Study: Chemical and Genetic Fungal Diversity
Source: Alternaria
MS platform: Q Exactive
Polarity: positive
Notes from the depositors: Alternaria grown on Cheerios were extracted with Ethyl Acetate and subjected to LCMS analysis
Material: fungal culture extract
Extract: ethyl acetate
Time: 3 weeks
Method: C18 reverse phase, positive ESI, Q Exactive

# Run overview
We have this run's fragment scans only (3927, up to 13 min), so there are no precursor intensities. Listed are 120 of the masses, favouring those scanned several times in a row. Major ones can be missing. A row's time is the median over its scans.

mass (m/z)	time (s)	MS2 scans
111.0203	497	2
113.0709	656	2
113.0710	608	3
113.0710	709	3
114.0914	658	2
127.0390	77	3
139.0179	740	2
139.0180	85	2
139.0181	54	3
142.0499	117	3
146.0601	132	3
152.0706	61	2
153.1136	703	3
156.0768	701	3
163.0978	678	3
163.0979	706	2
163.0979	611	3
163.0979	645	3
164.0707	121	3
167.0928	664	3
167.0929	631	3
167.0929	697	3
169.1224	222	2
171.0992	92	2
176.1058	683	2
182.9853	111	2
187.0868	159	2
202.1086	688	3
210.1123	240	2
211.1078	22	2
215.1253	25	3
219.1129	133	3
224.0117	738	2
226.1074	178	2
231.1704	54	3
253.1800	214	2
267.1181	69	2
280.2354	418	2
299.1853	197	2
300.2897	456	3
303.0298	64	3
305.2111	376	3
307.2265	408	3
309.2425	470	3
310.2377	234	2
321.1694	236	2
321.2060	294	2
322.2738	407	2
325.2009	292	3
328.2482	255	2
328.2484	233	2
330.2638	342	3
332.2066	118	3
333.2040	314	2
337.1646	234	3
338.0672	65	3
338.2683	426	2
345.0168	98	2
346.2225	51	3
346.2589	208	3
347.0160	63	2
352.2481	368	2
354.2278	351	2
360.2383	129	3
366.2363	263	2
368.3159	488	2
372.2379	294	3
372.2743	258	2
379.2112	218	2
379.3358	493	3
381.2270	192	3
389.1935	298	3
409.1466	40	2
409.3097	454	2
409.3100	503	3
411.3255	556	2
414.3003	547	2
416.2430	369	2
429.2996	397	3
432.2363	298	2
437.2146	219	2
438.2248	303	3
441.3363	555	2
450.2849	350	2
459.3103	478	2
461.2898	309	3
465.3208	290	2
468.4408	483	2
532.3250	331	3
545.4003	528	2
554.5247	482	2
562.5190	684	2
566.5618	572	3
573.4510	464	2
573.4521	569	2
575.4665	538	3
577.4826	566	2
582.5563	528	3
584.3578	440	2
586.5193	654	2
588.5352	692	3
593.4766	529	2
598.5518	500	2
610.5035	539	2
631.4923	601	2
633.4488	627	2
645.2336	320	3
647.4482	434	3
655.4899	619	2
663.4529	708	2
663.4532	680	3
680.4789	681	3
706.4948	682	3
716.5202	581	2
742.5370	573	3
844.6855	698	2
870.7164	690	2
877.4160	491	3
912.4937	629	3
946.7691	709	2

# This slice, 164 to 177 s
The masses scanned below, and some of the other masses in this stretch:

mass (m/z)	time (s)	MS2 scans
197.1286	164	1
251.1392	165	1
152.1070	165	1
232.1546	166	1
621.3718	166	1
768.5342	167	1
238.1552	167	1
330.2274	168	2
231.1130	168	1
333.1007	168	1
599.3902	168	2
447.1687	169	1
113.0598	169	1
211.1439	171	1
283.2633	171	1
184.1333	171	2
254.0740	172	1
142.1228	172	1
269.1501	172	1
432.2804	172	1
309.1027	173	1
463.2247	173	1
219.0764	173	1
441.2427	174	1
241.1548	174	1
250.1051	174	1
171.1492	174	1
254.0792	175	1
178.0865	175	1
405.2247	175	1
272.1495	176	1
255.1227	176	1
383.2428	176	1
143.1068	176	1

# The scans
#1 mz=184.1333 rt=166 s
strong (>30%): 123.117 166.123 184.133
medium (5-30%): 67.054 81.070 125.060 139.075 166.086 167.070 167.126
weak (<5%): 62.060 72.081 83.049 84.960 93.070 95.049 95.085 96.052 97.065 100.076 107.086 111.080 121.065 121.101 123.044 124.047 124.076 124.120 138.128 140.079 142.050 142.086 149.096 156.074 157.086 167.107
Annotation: The ion is C10H18NO2+. (p = 1.00).
Annotated peaks:
67.054: C5H7+ (C5H11NO2 lost)
81.070: C6H9+ (C4H9NO2 lost)
123.117: C9H15+ (CH3NO2 lost)
125.060: C7H9O2+ (C3H9N lost)
139.075: C8H11O2+ (C2H7N lost)
166.123: C10H16NO+ (H2O lost)
184.133: C10H18NO2+ precursor

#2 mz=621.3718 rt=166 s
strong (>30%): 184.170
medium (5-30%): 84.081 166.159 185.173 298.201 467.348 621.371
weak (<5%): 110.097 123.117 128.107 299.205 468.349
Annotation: Small ions: 166.159 C11H20N+, 84.081 C5H10N+. Often a marker: 84.081 (lysine or pipecolate immonium); isomers are possible. Formula: undetermined. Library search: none.

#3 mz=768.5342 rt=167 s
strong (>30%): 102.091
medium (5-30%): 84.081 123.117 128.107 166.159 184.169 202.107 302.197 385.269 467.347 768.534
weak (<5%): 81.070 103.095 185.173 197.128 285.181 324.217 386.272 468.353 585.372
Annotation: Small ions: 166.159 C11H20N+, 128.107 C7H14NO+, 123.117 C9H15+, 102.091 C5H12NO+, 84.081 C5H10N+. Often a marker: 84.081 (lysine or pipecolate immonium); isomers are possible. Formula: undetermined. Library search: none.

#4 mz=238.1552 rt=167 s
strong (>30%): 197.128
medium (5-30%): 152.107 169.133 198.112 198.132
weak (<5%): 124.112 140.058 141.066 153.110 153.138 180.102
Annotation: Tentative composition C12H20N3O2+. (p = 0.77). Class: Carboxylic acids and derivatives.
Annotated peaks:
152.107: C9H14NO+ (C3H6N2O lost)
169.133: C9H17N2O+ (C3H3NO lost)
197.128: C10H17N2O2+ (C2H3N lost)

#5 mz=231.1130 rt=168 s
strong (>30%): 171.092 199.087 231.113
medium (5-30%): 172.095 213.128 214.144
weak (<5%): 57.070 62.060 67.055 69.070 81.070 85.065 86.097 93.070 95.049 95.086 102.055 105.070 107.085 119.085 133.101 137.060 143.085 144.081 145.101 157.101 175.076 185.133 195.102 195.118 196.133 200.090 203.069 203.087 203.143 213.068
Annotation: C13H15N2O2+; most likely C13H14N2O2 as [M+H]+. No structure assigned. (p = 0.90).
Annotated peaks:
171.092: C11H11N2+ (C2H4O2 lost)
199.087: C12H11N2O+ (CH4O lost)
231.113: C13H15N2O2+ precursor

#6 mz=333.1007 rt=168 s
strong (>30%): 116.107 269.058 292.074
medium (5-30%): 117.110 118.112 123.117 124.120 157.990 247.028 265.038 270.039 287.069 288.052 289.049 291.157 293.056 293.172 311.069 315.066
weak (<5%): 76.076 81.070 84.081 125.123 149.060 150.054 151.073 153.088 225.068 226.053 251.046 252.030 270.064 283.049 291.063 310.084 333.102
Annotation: Precursor loses C5H8 to 265.038. Small ions: 123.117 C9H15+, 116.107 C6H14NO+. Formula: undetermined. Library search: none.

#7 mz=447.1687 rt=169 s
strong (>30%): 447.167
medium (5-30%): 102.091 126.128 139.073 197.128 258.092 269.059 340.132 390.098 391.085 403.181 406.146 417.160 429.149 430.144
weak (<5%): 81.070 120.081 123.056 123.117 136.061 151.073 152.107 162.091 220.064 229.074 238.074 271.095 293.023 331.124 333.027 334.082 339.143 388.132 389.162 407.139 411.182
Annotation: Small ions: 126.128 C8H16N+, 123.117 C9H15+, 123.056 C6H7N2O+, 120.081 C8H10N+, 102.091 C5H12NO+, 81.070 C6H9+. Often a marker: 120.081 (phenylalanine immonium); isomers are possible. Formula candidates: C24H24ClN6O+, score 0.10. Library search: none.

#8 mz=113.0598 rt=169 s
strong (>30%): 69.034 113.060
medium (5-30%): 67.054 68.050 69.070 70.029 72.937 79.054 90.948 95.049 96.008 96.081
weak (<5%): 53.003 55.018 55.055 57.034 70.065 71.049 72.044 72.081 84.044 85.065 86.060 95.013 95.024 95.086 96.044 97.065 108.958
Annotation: The ion is C6H9O2+.

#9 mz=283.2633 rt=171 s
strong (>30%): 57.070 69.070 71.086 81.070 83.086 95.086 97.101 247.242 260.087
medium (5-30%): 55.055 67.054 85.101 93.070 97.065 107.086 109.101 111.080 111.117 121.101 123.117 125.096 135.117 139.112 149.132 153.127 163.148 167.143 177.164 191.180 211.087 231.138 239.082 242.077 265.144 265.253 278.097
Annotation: The ion is C18H35O2+. (p = 1.00). Class: Fatty Acyls.
Annotated peaks:
55.055: C4H7+
57.070: C4H9+
67.054: C5H7+
69.070: C5H9+
71.086: C5H11+
81.070: C6H9+
83.086: C6H11+
85.101: C6H13+ (C12H22O2 lost)
93.070: C7H9+
95.086: C7H11+ (C11H24O2 lost)
97.065: C6H9O+ (C12H26O lost)
97.101: C7H13+ (C11H22O2 lost)
107.086: C8H11+
109.101: C8H13+ (C10H22O2 lost)
111.080: C7H11O+ (C11H24O lost)
111.117: C8H15+ (C10H20O2 lost)
123.117: C9H15+ (C9H20O2 lost)
125.096: C8H13O+ (C10H22O lost)
139.112: C9H15O+ (C9H20O lost)
149.132: C11H17+
153.127: C10H17O+ (C8H18O lost)
167.143: C11H19O+ (C7H16O lost)
247.242: C18H31+ (2 H2O lost)
265.253: C18H33O+ (H2O lost)

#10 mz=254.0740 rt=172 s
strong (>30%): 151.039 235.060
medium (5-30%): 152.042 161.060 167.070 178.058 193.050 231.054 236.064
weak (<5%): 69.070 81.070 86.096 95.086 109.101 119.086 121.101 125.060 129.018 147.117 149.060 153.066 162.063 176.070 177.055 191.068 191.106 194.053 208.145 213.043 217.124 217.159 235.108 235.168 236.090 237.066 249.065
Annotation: C12H13O6+; most likely C12H12O6 as [M+H]+. No structure assigned. What was isolated is the M+1 isotope of that ion. (p = 0.70)

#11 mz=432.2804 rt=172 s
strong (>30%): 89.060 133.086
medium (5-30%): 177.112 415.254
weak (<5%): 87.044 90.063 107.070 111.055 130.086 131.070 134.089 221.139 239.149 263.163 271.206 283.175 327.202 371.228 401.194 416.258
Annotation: Likely Nonaethylene glycol, OCCOCCOCCOCCOCCOCCOCCOCCOCCO (C18H38O10, [M+NH4]+). (p = 0.88). Class: Organooxygen compounds.
Chance of each structure for C18H38O10 [M+NH4]+:
Nonaethylene glycol, OCCOCCOCCOCCOCCOCCOCCOCCOCCO: 0.88
other: 0.12
Annotated peaks:
87.044: C4H7O2+
89.060: C4H9O2+
177.112: C8H17O4+
415.254: C18H39O10+ (NH3 lost)

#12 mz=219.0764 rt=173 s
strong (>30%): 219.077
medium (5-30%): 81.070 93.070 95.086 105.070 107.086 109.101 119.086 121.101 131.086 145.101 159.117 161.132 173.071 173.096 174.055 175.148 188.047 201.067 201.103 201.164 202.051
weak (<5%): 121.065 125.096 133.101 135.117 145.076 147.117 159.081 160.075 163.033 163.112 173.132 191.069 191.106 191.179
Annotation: The ion is C11H11N2O3+. This scan alone may not settle the call.

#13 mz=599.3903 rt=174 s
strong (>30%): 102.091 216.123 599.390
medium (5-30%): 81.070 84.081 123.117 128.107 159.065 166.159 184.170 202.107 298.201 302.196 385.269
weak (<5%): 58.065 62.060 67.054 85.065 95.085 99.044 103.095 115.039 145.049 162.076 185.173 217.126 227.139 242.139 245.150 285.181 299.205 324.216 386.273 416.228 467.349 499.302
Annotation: Formula candidates: C31H55N2O9+, score 0.67. If C31H55N2O9+: peaks explained: 385.269 C20H37N2O5+, 302.196 C15H28NO5+, 298.201 C16H28NO4+, 216.123 C10H18NO4+, 202.107 C9H16NO4+, 184.170 C11H22NO+, 166.159 C11H20N+, 159.065 C7H11O4+, 128.107 C7H14NO+, 123.117 C9H15+, 102.091 C5H12NO+, 84.081 C5H10N+, 81.070 C6H9+. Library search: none.

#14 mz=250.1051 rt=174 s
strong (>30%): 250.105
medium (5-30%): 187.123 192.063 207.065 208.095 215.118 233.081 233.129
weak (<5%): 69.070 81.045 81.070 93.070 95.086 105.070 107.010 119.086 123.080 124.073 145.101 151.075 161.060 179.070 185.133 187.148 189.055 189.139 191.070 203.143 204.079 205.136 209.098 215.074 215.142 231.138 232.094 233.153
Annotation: Tentative composition C11H17NNaO4+. This scan alone may not settle the call.

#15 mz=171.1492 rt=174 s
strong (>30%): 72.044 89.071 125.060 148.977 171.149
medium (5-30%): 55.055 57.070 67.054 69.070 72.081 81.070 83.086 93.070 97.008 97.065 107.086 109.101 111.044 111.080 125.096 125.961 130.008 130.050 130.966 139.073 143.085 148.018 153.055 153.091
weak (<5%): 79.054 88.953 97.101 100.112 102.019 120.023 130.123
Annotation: C9H19N2O+; most likely C9H18N2O as [M+H]+. No structure assigned. (p = 0.78).
Annotated peaks:
55.055: C4H7+ (C5H12N2O lost)
57.070: C4H9+ (C5H10N2O lost)
67.054: C5H7+ (C4H12N2O lost)
69.070: C5H9+ (C4H10N2O lost)
72.044: C3H6NO+ (C6H13N lost)
72.081: C4H10N+ (C5H9NO lost)
79.054: C6H7+
81.070: C6H9+ (C3H10N2O lost)
83.086: C6H11+ (C3H8N2O lost)
89.071: C3H9N2O+ (C6H10 lost)
93.070: C7H9+
97.065: C6H9O+ (C3H10N2 lost)
97.101: C7H13+ (C2H6N2O lost)
100.112: C6H14N+ (C3H5NO lost)
107.086: C8H11+
109.101: C8H13+ (CH6N2O lost)
111.080: C7H11O+ (C2H8N2 lost)
125.096: C8H13O+ (CH6N2 lost)
130.123: C7H16NO+ (C2H3N lost)
171.149: C9H19N2O+ precursor

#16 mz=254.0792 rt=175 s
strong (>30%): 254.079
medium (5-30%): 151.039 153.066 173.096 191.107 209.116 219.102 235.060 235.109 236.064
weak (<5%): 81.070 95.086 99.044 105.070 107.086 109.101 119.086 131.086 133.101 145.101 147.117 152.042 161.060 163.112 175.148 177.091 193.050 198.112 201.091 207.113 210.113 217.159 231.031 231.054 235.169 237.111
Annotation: Tentative composition C10H17KNO4+. Another ion of the same compound would help confirm this.

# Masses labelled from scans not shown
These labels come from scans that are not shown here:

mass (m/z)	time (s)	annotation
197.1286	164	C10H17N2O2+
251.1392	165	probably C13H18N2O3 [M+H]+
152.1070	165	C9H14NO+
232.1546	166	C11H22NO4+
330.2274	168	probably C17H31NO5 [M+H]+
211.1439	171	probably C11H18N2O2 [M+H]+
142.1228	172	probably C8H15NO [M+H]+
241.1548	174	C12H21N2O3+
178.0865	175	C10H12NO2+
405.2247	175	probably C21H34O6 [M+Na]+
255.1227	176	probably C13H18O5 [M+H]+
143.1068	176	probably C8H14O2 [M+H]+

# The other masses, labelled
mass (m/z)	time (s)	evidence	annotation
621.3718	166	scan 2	not assigned
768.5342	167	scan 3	not assigned
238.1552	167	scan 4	tentatively C12H20N3O2+
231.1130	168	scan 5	probably C13H14N2O2 [M+H]+
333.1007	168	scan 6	not assigned
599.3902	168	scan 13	not assigned
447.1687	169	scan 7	not assigned
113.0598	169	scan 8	probably C6H9O2+
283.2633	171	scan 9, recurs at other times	C18H35O2+ (perhaps background, or a peak's tail)
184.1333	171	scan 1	C10H18NO2+
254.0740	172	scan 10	perhaps an isotope peak of C12H13O6+
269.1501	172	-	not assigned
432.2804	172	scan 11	likely Nonaethylene glycol, C18H38O10 [M+NH4]+, usually a lab contaminant
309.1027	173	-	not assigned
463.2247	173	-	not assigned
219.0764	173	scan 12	probably C11H11N2O3+
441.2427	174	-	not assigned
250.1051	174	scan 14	tentatively C11H17NNaO4+
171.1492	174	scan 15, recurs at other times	probably C9H18N2O [M+H]+ (perhaps background, or a peak's tail)
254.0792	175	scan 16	tentatively C10H17KNO4+
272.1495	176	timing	probably [M+NH4]+ of the molecule that gives 255.1227 (C13H18O5)
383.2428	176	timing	probably [M+H]+ of the molecule that gives 405.2247 (C21H34O6)

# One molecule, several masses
- At 175 s, 2 masses probably come from one molecule, C21H34O6: 405.2247 [M+Na]+ and 383.2428 [M+H]+.
- At 176 s, 2 masses probably come from one molecule, C13H18O5: 255.1227 [M+H]+ and 272.1495 [M+NH4]+.